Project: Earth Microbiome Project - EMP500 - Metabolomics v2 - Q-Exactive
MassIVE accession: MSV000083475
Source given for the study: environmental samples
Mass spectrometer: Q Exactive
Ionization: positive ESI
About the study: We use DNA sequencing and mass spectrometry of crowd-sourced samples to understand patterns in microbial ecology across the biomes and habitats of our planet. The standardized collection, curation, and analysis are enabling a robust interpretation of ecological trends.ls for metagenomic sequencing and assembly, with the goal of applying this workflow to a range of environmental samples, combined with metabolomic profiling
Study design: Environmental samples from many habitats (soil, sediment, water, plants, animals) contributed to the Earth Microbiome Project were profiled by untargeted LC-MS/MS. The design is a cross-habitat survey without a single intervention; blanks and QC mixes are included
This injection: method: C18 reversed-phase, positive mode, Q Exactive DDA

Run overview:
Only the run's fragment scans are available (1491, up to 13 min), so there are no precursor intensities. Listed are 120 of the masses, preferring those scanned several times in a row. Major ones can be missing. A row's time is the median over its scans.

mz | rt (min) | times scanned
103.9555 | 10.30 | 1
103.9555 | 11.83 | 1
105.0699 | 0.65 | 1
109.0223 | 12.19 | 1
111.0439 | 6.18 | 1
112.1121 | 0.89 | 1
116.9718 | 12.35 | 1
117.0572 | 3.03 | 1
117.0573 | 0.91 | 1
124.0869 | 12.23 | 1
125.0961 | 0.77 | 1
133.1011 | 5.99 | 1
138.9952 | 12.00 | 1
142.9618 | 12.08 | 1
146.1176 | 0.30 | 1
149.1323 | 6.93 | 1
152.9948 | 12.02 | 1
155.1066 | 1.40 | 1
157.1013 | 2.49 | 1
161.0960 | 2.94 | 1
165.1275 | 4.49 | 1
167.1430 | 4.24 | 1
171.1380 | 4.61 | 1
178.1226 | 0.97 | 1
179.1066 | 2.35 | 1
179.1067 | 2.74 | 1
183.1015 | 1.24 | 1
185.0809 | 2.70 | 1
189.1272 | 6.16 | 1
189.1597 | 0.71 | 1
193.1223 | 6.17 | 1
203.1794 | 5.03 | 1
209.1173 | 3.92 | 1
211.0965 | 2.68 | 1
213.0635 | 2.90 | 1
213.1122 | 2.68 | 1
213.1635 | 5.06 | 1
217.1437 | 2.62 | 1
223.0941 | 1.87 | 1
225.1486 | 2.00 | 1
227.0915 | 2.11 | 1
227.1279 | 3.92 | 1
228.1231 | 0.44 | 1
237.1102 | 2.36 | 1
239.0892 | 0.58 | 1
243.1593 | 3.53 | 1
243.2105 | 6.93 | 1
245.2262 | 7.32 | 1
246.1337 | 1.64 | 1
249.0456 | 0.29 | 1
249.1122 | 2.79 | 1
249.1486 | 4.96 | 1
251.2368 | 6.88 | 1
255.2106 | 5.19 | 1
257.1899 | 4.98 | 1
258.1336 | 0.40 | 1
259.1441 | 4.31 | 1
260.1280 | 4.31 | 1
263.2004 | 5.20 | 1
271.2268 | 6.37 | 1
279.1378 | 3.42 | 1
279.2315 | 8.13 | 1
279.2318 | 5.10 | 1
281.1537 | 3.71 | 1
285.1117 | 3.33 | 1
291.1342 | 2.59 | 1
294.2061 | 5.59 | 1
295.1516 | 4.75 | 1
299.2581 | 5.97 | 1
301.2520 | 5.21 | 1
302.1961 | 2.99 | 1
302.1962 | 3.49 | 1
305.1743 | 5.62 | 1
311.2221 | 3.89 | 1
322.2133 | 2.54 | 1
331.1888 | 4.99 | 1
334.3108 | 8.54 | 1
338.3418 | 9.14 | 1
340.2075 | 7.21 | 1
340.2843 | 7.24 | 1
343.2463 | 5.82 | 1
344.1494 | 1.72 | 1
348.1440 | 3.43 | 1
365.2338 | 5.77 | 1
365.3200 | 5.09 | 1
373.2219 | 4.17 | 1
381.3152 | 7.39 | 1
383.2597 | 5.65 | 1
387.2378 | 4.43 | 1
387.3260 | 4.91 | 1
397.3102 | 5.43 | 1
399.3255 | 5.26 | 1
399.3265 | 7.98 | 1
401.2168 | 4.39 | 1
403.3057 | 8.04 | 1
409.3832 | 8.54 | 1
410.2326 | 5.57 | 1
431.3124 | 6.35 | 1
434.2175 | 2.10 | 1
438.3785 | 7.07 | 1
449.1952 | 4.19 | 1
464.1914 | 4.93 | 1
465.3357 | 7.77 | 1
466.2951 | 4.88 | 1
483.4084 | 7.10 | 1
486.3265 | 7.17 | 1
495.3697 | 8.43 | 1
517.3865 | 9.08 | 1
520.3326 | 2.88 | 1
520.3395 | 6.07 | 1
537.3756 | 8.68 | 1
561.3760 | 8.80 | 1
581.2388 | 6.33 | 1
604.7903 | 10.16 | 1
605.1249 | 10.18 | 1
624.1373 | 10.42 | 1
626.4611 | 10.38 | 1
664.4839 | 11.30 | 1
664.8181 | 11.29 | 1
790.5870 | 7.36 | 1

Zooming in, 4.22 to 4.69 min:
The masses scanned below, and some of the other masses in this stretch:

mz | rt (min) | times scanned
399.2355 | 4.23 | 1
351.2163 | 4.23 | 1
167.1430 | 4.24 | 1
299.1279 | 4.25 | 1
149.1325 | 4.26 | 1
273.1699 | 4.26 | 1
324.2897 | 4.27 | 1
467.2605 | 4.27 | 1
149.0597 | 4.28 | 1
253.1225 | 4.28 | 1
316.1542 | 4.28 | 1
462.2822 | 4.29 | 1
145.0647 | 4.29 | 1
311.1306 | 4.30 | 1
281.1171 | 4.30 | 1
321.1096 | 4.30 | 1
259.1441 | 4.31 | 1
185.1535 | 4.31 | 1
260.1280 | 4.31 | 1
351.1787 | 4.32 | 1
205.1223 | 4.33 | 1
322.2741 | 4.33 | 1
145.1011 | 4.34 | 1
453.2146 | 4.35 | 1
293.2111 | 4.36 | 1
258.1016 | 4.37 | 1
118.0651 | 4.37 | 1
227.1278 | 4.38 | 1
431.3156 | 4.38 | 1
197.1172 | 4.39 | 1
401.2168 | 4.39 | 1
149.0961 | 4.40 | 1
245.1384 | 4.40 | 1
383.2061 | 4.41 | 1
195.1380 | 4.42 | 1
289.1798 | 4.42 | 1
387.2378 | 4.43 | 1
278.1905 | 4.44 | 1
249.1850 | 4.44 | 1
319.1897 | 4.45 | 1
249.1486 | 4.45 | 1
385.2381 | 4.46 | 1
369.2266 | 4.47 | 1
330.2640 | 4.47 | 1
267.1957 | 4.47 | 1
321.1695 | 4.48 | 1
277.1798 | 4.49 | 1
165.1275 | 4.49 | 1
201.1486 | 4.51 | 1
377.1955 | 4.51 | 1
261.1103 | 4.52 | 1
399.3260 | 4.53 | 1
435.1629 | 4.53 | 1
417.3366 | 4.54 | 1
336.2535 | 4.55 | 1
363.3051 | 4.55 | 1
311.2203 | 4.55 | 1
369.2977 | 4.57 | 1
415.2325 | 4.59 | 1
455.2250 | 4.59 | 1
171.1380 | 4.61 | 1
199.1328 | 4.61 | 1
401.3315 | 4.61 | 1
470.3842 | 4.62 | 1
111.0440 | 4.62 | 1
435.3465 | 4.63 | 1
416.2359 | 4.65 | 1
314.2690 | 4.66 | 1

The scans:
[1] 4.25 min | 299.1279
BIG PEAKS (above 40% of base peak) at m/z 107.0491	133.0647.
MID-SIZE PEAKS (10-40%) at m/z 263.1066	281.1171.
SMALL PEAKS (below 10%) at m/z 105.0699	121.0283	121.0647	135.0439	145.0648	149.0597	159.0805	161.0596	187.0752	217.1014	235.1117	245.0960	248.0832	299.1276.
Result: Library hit: Enterolactone; C18H18O4; [M+H]+; O=C1OCC(Cc2cccc(O)c2)C1Cc1cccc(O)c1. Class: Lignans, neolignans and related compounds > Furanoid lignans.
Assigned peaks: 105.0699: C8H9+; 107.0491: C7H7O+ (piece *Cc1cccc(O)c1); 121.0283: C7H5O2+; 121.0647: C8H9O+; 133.0647: C9H9O+; 135.0439: C8H7O2+; 145.0648: C10H9O+; 149.0597: C9H9O2+; 159.0805: C11H11O+; 161.0596: C10H9O2+; 187.0752: C12H11O2+; 217.1014: C17H13+; 235.1117: C17H15O+; 245.0960: C18H13O+; 263.1066: C18H15O2+; 281.1171: C18H17O3+; 299.1276: C18H19O4+ precursor

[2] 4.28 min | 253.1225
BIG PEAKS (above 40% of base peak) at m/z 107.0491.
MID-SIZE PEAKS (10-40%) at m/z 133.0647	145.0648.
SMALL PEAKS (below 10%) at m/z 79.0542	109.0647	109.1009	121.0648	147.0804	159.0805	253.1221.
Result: The ion is C17H17O2+.
Assigned peaks: 107.0491: C7H7O+; 133.0647: C9H9O+; 145.0648: C10H9O+; 159.0805: C11H11O+; 253.1221: C17H17O2+ precursor
Ranked candidates for C17H16O2 [M+H]+: 0.05 2,2'-spirobi[1,3-dihydroindene]-5,5'-diol, Oc1ccc2c(c1)CC1(C2)Cc2ccc(O)cc2C1; 0.04 1,5-bis(4-hydroxyphenyl)-1,4-pentadiene, Oc1ccc(C=CCC=Cc2ccc(O)cc2)cc1; 0.03 Oc1ccc(CC2CC=Cc3cc(O)ccc32)cc1; 0.88 not listed

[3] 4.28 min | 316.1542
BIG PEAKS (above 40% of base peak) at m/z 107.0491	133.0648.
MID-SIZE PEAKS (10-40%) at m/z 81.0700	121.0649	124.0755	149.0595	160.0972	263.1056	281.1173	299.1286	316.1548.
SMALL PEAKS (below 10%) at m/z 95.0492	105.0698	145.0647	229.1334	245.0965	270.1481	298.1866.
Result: Comes out with scan 1, and the two masses fit one molecule, C18H18O4, as [M+H]+ there and [M+NH4]+ here. Formula C18H18O4, ion [M+NH4]+. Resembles Enterolactone (O=C1OCC(Cc2cccc(O)c2)C1Cc1cccc(O)c1) but not peak for peak; possibly an isomer. Belongs to Furanoid lignans.
Assigned peaks: 105.0698: C8H9+; 107.0491: C7H7O+; 121.0649: C8H9O+; 133.0648: C9H9O+; 145.0647: C10H9O+; 149.0595: C9H9O2+; 245.0965: C18H13O+; 263.1056: C18H15O2+; 281.1173: C18H17O3+; 299.1286: C18H19O4+; 316.1548: C18H22NO4+ precursor

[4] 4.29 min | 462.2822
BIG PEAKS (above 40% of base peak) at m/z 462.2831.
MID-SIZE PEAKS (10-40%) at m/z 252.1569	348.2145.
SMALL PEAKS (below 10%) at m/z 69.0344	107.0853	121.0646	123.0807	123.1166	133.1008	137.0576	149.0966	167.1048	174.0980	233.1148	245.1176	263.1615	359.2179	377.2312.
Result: Ion formula probably C24H41NNaO6+.
Assigned peaks: 121.0646: C8H9O+; 123.0807: C8H11O+; 123.1166: C9H15+; 133.1008: C10H13+; 137.0576: C6H10NaO2+; 149.0966: C10H13O+; 167.1048: C8H16NaO2+; 233.1148: C12H18NaO3+; 252.1569: C12H23NNaO3+; 263.1615: C14H24NaO3+; 348.2145: C18H31NNaO4+; 377.2312: C22H33O5+; 462.2831: C24H41NNaO6+ precursor

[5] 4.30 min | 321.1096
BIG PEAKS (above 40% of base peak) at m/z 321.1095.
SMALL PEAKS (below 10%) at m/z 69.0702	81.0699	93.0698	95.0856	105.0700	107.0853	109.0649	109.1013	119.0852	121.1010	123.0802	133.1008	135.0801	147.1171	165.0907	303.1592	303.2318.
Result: Appears at about the same time as scan 1, and the two masses fit one molecule, C18H18O4, as [M+H]+ there and [M+Na]+ here. Enterolactone, O=C1OCC(Cc2cccc(O)c2)C1Cc1cccc(O)c1 or a close isomer (C18H18O4, [M+Na]+). Likely class: Furanoid lignans. This ion alone may not settle the call.
Assigned peaks: 69.0702: C5H9+; 81.0699: C6H9+; 93.0698: C7H9+; 95.0856: C7H11+; 105.0700: C8H9+; 107.0853: C8H11+; 109.0649: C7H9O+; 109.1013: C8H13+; 119.0852: C9H11+; 123.0802: C8H11O+; 133.1008: C10H13+; 135.0801: C9H11O+; 147.1171: C11H15+; 165.0907: C10H13O2+; 321.1095: C18H18NaO4+ precursor

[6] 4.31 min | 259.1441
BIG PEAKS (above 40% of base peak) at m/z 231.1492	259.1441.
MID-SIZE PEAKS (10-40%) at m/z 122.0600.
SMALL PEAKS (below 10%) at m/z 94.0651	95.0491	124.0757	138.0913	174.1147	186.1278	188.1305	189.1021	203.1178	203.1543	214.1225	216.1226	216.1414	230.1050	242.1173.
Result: The ion is C15H19N2O2+.
Assigned peaks: 122.0600: C7H8NO+; 138.0913: C8H12NO+; 189.1021: C11H13N2O+; 203.1178: C12H15N2O+; 203.1543: C13H19N2+; 214.1225: C14H16NO+; 231.1492: C14H19N2O+; 259.1441: C15H19N2O2+ precursor

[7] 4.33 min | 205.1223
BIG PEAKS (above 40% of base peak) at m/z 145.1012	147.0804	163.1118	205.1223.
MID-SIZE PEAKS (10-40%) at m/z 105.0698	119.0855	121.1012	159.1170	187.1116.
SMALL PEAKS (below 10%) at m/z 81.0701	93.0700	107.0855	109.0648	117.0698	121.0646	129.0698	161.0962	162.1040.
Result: The ion is C13H17O2+.
Assigned peaks: 81.0701: C6H9+; 93.0700: C7H9+; 105.0698: C8H9+; 107.0855: C8H11+; 109.0648: C7H9O+; 117.0698: C9H9+; 119.0855: C9H11+; 121.0646: C8H9O+; 129.0698: C10H9+; 145.1012: C11H13+; 147.0804: C10H11O+; 159.1170: C12H15+; 161.0962: C11H13O+; 163.1118: C11H15O+; 187.1116: C13H15O+; 205.1223: C13H17O2+ precursor

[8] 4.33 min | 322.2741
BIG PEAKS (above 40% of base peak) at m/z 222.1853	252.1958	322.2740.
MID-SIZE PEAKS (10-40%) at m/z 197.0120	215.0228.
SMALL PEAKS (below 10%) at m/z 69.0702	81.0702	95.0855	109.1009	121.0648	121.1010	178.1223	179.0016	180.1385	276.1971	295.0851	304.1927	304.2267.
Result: The ion is C20H36NO2+.
Assigned peaks: 121.0648: C8H9O+; 222.1853: C14H24NO+; 252.1958: C15H26NO2+; 322.2740: C20H36NO2+ precursor
Ranked candidates: 0.07 mestanolone, CC12CCC(=O)CC1CCC1C2CCC2(C)C1CCC2(C)O as [M+NH4]+; 0.03 rosiptor, C=C1CCC2C(CN)C(C3(C)CCC(O)CC3CO)CCC12C as [M+H]+; 0.90 not listed

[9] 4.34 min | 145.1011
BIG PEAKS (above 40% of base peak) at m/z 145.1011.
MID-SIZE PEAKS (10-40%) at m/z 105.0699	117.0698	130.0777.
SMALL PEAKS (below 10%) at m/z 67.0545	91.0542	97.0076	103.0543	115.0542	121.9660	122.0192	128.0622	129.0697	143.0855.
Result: The ion is C11H13+.
Assigned peaks: 91.0542: C7H7+; 103.0543: C8H7+; 105.0699: C8H9+; 115.0542: C9H7+; 117.0698: C9H9+; 129.0697: C10H9+; 130.0777: C10H10+•; 145.1011: C11H13+ precursor

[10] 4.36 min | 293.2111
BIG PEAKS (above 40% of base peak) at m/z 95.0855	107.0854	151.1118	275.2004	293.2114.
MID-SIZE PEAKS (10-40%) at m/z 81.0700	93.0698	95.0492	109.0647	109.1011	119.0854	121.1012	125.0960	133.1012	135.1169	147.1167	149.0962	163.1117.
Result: The ion is C18H29O3+. Likely class: Fatty Acyls.
Assigned peaks: 81.0700: C6H9+; 93.0698: C7H9+; 95.0492: C6H7O+; 95.0855: C7H11+; 107.0854: C8H11+; 109.0647: C7H9O+; 109.1011: C8H13+; 119.0854: C9H11+; 125.0960: C8H13O+; 133.1012: C10H13+; 135.1169: C10H15+; 147.1167: C11H15+; 149.0962: C10H13O+; 151.1118: C10H15O+; 163.1117: C11H15O+; 275.2004: C18H27O2+; 293.2114: C18H29O3+ precursor

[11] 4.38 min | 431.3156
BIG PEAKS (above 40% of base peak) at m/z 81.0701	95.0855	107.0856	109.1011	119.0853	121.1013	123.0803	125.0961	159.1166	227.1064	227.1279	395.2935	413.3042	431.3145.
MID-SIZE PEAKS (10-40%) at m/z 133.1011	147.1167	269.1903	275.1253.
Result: The ion is C27H43O4+.
Assigned peaks: 81.0701: C6H9+; 95.0855: C7H11+; 107.0856: C8H11+; 109.1011: C8H13+; 119.0853: C9H11+; 123.0803: C8H11O+; 125.0961: C8H13O+; 133.1011: C10H13+; 147.1167: C11H15+; 159.1166: C12H15+; 227.1064: C15H15O2+; 227.1279: C12H19O4+; 269.1903: C19H25O+; 395.2935: C27H39O2+; 413.3042: C27H41O3+; 431.3145: C27H43O4+ precursor

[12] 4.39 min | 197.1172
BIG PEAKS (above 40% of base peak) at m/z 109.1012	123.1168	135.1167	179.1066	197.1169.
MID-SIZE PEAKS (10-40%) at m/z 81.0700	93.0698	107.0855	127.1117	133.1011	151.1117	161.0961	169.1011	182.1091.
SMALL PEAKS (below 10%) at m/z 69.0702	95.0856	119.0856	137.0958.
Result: The ion is C11H17O3+.
Assigned peaks: 69.0702: C5H9+; 81.0700: C6H9+; 93.0698: C7H9+; 95.0856: C7H11+; 107.0855: C8H11+; 109.1012: C8H13+; 119.0856: C9H11+; 123.1168: C9H15+; 127.1117: C8H15O+; 133.1011: C10H13+; 135.1167: C10H15+; 137.0958: C9H13O+; 151.1117: C10H15O+; 161.0961: C11H13O+; 179.1066: C11H15O2+; 197.1169: C11H17O3+ precursor

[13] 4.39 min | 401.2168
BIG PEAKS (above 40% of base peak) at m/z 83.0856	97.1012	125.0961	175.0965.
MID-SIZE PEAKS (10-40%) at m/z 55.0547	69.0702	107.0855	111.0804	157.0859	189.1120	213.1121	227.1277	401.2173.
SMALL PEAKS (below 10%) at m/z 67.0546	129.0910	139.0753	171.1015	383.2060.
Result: Ion formula probably C20H33O8+.
Assigned peaks: 55.0547: C4H7+; 67.0546: C5H7+; 69.0702: C5H9+; 83.0856: C6H11+; 97.1012: C7H13+; 107.0855: C8H11+; 111.0804: C7H11O+; 125.0961: C8H13O+; 129.0910: C7H13O2+; 139.0753: C8H11O2+; 157.0859: C8H13O3+; 171.1015: C9H15O3+; 175.0965: C8H15O4+; 189.1120: C9H17O4+; 213.1121: C11H17O4+; 227.1277: C12H19O4+; 383.2060: C20H31O7+; 401.2173: C20H33O8+ precursor

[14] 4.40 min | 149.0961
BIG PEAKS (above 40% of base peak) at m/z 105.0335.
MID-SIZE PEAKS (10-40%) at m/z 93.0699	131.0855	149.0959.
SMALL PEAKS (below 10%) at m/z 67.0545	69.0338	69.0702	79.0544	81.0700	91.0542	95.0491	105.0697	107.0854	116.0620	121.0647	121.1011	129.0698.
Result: The ion is C10H13O+.
Assigned peaks: 79.0544: C6H7+; 81.0700: C6H9+; 91.0542: C7H7+; 93.0699: C7H9+; 95.0491: C6H7O+; 105.0335: C7H5O+; 107.0854: C8H11+; 121.0647: C8H9O+; 131.0855: C10H11+; 149.0959: C10H13O+ precursor

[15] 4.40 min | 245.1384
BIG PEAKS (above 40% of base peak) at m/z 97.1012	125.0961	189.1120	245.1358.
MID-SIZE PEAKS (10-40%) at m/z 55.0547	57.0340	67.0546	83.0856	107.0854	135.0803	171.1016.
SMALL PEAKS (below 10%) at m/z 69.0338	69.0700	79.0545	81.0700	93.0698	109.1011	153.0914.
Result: Level 3: related to the [M+H]+ ion of Diethyl 2-methyl-3-oxosuccinate, CCOC(=O)C(=O)C(C)C(=O)OCC, with +C3H6 (+42.0470 Da). Ion C12H21O5+, neutral C12H20O5. Treat the relationship as a lead only.
Assigned peaks: 55.0547: C4H7+; 57.0340: C3H5O+; 67.0546: C5H7+; 69.0338: C4H5O+; 69.0700: C5H9+; 79.0545: C6H7+; 81.0700: C6H9+; 83.0856: C6H11+; 93.0698: C7H9+; 97.1012: C7H13+; 107.0854: C8H11+; 109.1011: C8H13+; 125.0961: C8H13O+; 135.0803: C9H11O+; 153.0914: C9H13O2+; 171.1016: C9H15O3+; 189.1120: C9H17O4+; 245.1358: C12H21O5+ precursor

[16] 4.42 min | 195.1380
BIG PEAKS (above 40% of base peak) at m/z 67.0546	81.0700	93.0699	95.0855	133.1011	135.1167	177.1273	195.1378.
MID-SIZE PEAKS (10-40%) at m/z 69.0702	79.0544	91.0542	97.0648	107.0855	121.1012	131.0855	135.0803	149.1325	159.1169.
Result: The ion is C12H19O2+.
Assigned peaks: 67.0546: C5H7+; 69.0702: C5H9+; 79.0544: C6H7+; 81.0700: C6H9+; 91.0542: C7H7+; 93.0699: C7H9+; 95.0855: C7H11+; 97.0648: C6H9O+; 107.0855: C8H11+; 131.0855: C10H11+; 133.1011: C10H13+; 135.0803: C9H11O+; 135.1167: C10H15+; 149.1325: C11H17+; 159.1169: C12H15+; 177.1273: C12H17O+; 195.1378: C12H19O2+ precursor

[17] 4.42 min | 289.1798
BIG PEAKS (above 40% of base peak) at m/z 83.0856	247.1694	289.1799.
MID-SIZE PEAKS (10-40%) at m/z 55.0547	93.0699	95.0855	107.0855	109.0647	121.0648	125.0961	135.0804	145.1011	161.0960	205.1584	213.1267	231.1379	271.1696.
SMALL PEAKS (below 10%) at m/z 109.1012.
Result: The ion is C18H25O3+.
Assigned peaks: 55.0547: C4H7+; 83.0856: C6H11+; 93.0699: C7H9+; 95.0855: C7H11+; 107.0855: C8H11+; 109.0647: C7H9O+; 109.1012: C8H13+; 121.0648: C8H9O+; 125.0961: C8H13O+; 135.0804: C9H11O+; 145.1011: C11H13+; 161.0960: C11H13O+; 205.1584: C14H21O+; 213.1267: C15H17O+; 231.1379: C15H19O2+; 247.1694: C16H23O2+; 271.1696: C18H23O2+; 289.1799: C18H25O3+ precursor

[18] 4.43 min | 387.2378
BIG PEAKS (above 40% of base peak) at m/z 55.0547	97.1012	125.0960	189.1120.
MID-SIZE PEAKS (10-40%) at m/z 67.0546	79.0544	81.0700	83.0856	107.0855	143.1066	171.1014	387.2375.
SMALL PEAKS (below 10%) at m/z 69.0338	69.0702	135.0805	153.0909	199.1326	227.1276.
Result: The ion is C20H35O7+.
Assigned peaks: 55.0547: C4H7+; 67.0546: C5H7+; 69.0338: C4H5O+; 69.0702: C5H9+; 79.0544: C6H7+; 81.0700: C6H9+; 83.0856: C6H11+; 97.1012: C7H13+; 107.0855: C8H11+; 125.0960: C8H13O+; 135.0805: C9H11O+; 143.1066: C8H15O2+; 153.0909: C9H13O2+; 171.1014: C9H15O3+; 189.1120: C9H17O4+; 199.1326: C11H19O3+; 227.1276: C12H19O4+; 387.2375: C20H35O7+ precursor

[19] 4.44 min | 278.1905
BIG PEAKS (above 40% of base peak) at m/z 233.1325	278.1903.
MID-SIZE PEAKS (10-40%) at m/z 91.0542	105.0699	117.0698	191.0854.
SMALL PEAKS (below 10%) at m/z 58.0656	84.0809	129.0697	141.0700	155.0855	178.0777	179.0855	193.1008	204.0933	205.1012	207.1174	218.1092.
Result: [M+H]+, C20H23N, C1Cc2ccccc2C(=CCCN(C)C)c2ccccc21, Amitriptyline [level 2]. Class: Dibenzocycloheptenes.
Assigned peaks: 58.0656: C3H8N+ dimethyliminium; 84.0809: C5H10N+; 91.0542: C7H7+ benzyl/tropylium; 105.0699: C8H9+; 117.0698: C9H9+; 129.0697: C10H9+; 141.0700: C11H9+; 155.0855: C12H11+; 179.0855: C14H11+; 191.0854: C15H11+; 193.1008: C15H13+; 205.1012: C16H13+ (piece *C=C1c2ccccc2CCc2ccccc21); 207.1174: C16H15+ (piece *C=C1c2ccccc2CCc2ccccc21); 218.1092: C17H14+•; 233.1325: C18H17+; 278.1903: C20H24N+ precursor

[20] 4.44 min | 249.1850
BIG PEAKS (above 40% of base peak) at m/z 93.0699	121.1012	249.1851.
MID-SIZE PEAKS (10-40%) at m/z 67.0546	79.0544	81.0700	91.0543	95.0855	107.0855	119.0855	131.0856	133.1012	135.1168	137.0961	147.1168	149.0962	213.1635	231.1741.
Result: The ion is C16H25O2+.
Assigned peaks: 67.0546: C5H7+; 79.0544: C6H7+; 81.0700: C6H9+; 91.0543: C7H7+; 93.0699: C7H9+; 95.0855: C7H11+; 107.0855: C8H11+; 119.0855: C9H11+; 131.0856: C10H11+; 133.1012: C10H13+; 135.1168: C10H15+; 137.0961: C9H13O+; 147.1168: C11H15+; 149.0962: C10H13O+; 213.1635: C16H21+; 231.1741: C16H23O+; 249.1851: C16H25O2+ precursor

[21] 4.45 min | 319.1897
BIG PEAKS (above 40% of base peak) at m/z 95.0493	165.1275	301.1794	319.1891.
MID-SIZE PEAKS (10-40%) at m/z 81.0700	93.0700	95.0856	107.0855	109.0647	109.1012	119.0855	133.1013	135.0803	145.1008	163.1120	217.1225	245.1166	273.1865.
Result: Ion formula probably C19H27O4+.
Assigned peaks: 81.0700: C6H9+; 93.0700: C7H9+; 95.0493: C6H7O+; 95.0856: C7H11+; 107.0855: C8H11+; 109.0647: C7H9O+; 109.1012: C8H13+; 119.0855: C9H11+; 133.1013: C10H13+; 135.0803: C9H11O+; 145.1008: C11H13+; 163.1120: C11H15O+; 165.1275: C11H17O+; 217.1225: C14H17O2+; 245.1166: C15H17O3+; 301.1794: C19H25O3+; 319.1891: C19H27O4+ precursor

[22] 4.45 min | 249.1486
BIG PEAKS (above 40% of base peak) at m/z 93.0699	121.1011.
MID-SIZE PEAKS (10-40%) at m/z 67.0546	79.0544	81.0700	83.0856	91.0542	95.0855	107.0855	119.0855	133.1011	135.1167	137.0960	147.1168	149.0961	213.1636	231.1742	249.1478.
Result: The ion is C15H21O3+.
Assigned peaks: 67.0546: C5H7+; 79.0544: C6H7+; 81.0700: C6H9+; 83.0856: C6H11+; 91.0542: C7H7+; 93.0699: C7H9+; 95.0855: C7H11+; 107.0855: C8H11+; 119.0855: C9H11+; 133.1011: C10H13+; 135.1167: C10H15+; 137.0960: C9H13O+; 147.1168: C11H15+; 149.0961: C10H13O+; 249.1478: C15H21O3+ precursor

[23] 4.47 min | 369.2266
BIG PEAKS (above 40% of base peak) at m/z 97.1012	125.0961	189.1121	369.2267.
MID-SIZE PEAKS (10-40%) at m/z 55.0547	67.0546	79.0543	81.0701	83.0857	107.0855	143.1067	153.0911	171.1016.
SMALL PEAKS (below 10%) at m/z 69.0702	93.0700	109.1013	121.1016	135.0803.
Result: The ion is C20H33O6+.
Assigned peaks: 55.0547: C4H7+; 67.0546: C5H7+; 69.0702: C5H9+; 79.0543: C6H7+; 81.0701: C6H9+; 83.0857: C6H11+; 93.0700: C7H9+; 97.1012: C7H13+; 107.0855: C8H11+; 109.1013: C8H13+; 125.0961: C8H13O+; 135.0803: C9H11O+; 143.1067: C8H15O2+; 153.0911: C9H13O2+; 171.1016: C9H15O3+; 189.1121: C9H17O4+; 369.2267: C20H33O6+ precursor

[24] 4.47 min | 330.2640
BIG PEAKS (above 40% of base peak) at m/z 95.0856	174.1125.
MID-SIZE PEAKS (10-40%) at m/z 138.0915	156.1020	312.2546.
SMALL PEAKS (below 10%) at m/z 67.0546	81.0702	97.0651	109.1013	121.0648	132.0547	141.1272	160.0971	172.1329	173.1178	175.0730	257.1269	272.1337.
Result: The ion is C18H36NO4+.
Assigned peaks: 67.0546: C5H7+; 81.0702: C6H9+; 95.0856: C7H11+; 97.0651: C6H9O+; 109.1013: C8H13+; 121.0648: C8H9O+; 138.0915: C8H12NO+; 141.1272: C9H17O+; 156.1020: C8H14NO2+; 160.0971: C7H14NO3+; 172.1329: C9H18NO2+; 173.1178: C9H17O3+; 174.1125: C8H16NO3+

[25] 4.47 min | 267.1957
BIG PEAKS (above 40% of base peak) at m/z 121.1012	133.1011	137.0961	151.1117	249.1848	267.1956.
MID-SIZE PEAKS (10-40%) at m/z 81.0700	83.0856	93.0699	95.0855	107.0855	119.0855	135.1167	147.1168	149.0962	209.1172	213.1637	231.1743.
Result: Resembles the [M+H-2H2O]+ spectrum of FA 18:2;O3 (m/z 293.2111); the precursor differs by -C2H2. That gives C16H27O3+. The formula is firmer than the structure.
Assigned peaks: 81.0700: C6H9+; 83.0856: C6H11+; 93.0699: C7H9+; 95.0855: C7H11+; 107.0855: C8H11+; 119.0855: C9H11+; 133.1011: C10H13+; 135.1167: C10H15+; 137.0961: C9H13O+; 147.1168: C11H15+; 149.0962: C10H13O+; 151.1117: C10H15O+; 213.1637: C16H21+; 231.1743: C16H23O+; 249.1848: C16H25O2+; 267.1956: C16H27O3+ precursor

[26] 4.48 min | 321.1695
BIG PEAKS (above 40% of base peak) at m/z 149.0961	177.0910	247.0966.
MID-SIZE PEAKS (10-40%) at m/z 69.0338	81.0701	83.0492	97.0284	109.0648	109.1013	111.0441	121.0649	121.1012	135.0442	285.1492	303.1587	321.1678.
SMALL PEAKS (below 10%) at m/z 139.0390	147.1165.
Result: The ion is C18H25O5+.
Assigned peaks: 69.0338: C4H5O+; 81.0701: C6H9+; 83.0492: C5H7O+; 97.0284: C5H5O2+; 109.0648: C7H9O+; 109.1013: C8H13+; 111.0441: C6H7O2+; 121.0649: C8H9O+; 135.0442: C8H7O2+; 139.0390: C7H7O3+; 147.1165: C11H15+; 149.0961: C10H13O+; 177.0910: C11H13O2+; 247.0966: C14H15O4+; 285.1492: C18H21O3+; 303.1587: C18H23O4+; 321.1678: C18H25O5+ precursor

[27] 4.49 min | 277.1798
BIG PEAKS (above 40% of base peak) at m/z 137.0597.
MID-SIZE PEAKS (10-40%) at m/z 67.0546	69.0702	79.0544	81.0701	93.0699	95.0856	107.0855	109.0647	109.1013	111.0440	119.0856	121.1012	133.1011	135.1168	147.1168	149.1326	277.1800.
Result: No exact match. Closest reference: FA 18:4;O ([M+H-H2O]+ 275.2006), shifted by +1.9793 (+O -CH2). That gives C17H25O3+. Treat the relationship as a lead only.
Assigned peaks: 67.0546: C5H7+; 69.0702: C5H9+; 79.0544: C6H7+; 81.0701: C6H9+; 93.0699: C7H9+; 95.0856: C7H11+; 107.0855: C8H11+; 109.0647: C7H9O+; 109.1013: C8H13+; 111.0440: C6H7O2+; 119.0856: C9H11+; 133.1011: C10H13+; 135.1168: C10H15+; 137.0597: C8H9O2+; 147.1168: C11H15+; 277.1800: C17H25O3+ precursor

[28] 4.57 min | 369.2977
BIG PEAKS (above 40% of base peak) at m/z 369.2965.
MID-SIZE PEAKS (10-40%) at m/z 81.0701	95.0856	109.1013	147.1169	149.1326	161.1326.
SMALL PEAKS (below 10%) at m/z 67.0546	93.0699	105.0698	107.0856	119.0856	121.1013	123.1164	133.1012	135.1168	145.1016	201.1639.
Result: Low-mass fragments fit 161.1326 C12H17+, 149.1326 C11H17+, 147.1169 C11H15+, 145.1016 C11H13+, 135.1168 C10H15+, 133.1012 C10H13+, 123.1164 C9H15+, 119.0856 C9H11+, 109.1013 C8H13+, 107.0856 C8H11+, 105.0698 C8H9+, 95.0856 C7H11+, 93.0699 C7H9+, 81.0701 C6H9+, 67.0546 C5H7+. Formula candidates: C20H42NaO4+, score 0.08. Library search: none.

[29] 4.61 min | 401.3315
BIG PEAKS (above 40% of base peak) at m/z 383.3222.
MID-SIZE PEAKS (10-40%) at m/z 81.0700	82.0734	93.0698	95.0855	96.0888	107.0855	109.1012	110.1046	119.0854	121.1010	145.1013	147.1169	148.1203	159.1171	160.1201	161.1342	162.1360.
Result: Low-mass fragments fit 159.1171 C12H15+, 147.1169 C11H15+, 145.1013 C11H13+, 119.0854 C9H11+, 109.1012 C8H13+, 107.0855 C8H11+, 95.0855 C7H11+, 93.0698 C7H9+, 81.0700 C6H9+. No confident formula. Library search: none.

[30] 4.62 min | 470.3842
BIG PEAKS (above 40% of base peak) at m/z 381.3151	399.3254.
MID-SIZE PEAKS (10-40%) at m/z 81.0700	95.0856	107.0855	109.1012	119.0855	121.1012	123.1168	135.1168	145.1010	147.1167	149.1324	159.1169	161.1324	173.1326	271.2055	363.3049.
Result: Ion formula probably C27H52NO5+.
Assigned peaks: 81.0700: C6H9+; 95.0856: C7H11+; 107.0855: C8H11+; 109.1012: C8H13+; 119.0855: C9H11+; 123.1168: C9H15+; 135.1168: C10H15+; 145.1010: C11H13+; 147.1167: C11H15+; 149.1324: C11H17+; 159.1169: C12H15+; 161.1324: C12H17+; 173.1326: C13H17+; 381.3151: C27H41O+; 399.3254: C27H43O2+
Ranked candidates for C27H48O5 [M+NH4]+: 0.10 5b-Cholestane-3a,7a,12a,24,25-pentol, CC(CCC(O)C(C)(C)O)C1CCC2C3C(O)CC4CC(O)CCC4(C)C3CC(O)C12C; 0.04 CCC(O)CCC1(C)CC(C)C(O)C2C1CC(O)C1(C)C(C(C)CC(C)C(=O)O)CCC21; 0.03 CC(CCCC(CO)CO)C1CCC2C3C(O)CC4CC(O)CCC4(C)C3C(O)CC12C; 0.83 not listed

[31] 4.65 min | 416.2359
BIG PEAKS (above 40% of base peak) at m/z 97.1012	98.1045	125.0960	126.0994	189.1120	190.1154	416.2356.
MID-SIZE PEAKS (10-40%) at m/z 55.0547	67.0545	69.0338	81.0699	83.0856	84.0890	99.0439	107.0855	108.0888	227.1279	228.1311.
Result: Ion formula probably C21H35O8+. The selected precursor is its M+1 isotope peak.

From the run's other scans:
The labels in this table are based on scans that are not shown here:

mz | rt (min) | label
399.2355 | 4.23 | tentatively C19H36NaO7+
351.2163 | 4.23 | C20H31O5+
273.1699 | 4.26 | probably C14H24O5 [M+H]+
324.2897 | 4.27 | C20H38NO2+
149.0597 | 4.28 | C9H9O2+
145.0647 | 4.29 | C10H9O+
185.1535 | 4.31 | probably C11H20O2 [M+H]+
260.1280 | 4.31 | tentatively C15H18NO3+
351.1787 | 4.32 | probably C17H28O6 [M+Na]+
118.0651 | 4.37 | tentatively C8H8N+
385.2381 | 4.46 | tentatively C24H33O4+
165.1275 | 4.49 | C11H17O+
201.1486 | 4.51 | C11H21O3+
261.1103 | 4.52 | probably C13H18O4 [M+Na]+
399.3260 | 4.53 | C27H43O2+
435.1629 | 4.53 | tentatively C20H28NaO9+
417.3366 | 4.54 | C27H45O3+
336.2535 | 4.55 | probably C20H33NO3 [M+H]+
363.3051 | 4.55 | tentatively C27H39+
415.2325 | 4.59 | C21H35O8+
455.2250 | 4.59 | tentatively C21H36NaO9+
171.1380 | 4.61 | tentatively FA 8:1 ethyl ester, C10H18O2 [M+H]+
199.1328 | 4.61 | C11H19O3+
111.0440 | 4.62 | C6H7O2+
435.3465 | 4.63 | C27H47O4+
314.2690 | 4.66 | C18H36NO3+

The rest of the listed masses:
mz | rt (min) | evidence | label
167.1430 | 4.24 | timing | probably [M+H-H2O]+ of the molecule that gives 185.1535 (C11H20O2)
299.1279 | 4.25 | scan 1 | putatively Enterolactone, C18H18O4 [M+H]+
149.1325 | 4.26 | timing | probably [M+H-2H2O]+ of the molecule that gives 185.1535 (C11H20O2)
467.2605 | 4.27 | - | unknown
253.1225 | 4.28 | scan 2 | C17H17O2+
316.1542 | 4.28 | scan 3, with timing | probably [M+NH4]+ of the molecule that gives 299.1279 (putatively Enterolactone)
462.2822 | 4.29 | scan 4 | tentatively C24H41NNaO6+
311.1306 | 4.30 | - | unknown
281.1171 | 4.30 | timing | probably [M+H-H2O]+ of the molecule that gives 299.1279 (putatively Enterolactone)
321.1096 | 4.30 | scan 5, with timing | probably [M+Na]+ of the molecule that gives 299.1279 (putatively Enterolactone)
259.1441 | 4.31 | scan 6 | C15H19N2O2+
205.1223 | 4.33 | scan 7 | C13H17O2+
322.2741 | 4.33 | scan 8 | C20H36NO2+
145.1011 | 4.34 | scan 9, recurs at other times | C11H13+ (perhaps background, or a peak's tail)
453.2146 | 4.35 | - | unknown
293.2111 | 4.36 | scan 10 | C18H29O3+
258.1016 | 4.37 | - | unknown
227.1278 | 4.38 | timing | probably [M+H-H2O]+ of the molecule that gives 245.1384 (C12H20O5)
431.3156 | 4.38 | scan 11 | C27H43O4+
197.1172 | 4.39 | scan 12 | C11H17O3+
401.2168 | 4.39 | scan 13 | tentatively C20H33O8+
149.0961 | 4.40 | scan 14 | C10H13O+
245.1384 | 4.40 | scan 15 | probably C12H20O5 [M+H]+
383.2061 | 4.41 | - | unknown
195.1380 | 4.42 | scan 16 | C12H19O2+
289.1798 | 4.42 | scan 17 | C18H25O3+
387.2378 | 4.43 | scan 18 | C20H35O7+
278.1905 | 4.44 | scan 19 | putatively Amitriptyline, C20H23N [M+H]+
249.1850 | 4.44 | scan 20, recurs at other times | C16H25O2+ (perhaps background, or a peak's tail)
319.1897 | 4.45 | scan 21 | tentatively C19H27O4+
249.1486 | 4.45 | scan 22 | C15H21O3+
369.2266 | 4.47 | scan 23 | C20H33O6+
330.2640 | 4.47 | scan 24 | C18H36NO4+
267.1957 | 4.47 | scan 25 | C16H27O3+
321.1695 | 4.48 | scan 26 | C18H25O5+
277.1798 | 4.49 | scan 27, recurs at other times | C17H25O3+ (perhaps background, or a peak's tail)
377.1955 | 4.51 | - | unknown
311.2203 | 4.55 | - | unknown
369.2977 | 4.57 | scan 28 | unknown
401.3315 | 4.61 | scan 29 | unknown
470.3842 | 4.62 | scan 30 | tentatively C27H52NO5+
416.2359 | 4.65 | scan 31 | perhaps an isotope peak of C21H35O8+

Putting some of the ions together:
- At 4.25 min, 4 masses probably come from one molecule, putatively Enterolactone (C18H18O4): 299.1279 [M+H]+, 321.1096 [M+Na]+, 316.1542 [M+NH4]+ and 281.1171 [M+H-H2O]+.
- At 4.31 min, 3 masses probably come from one molecule, C11H20O2: 185.1535 [M+H]+, 167.1430 [M+H-H2O]+ and 149.1325 [M+H-2H2O]+.
- At 4.40 min, 2 masses probably come from one molecule, C12H20O5: 245.1384 [M+H]+ and 227.1278 [M+H-H2O]+.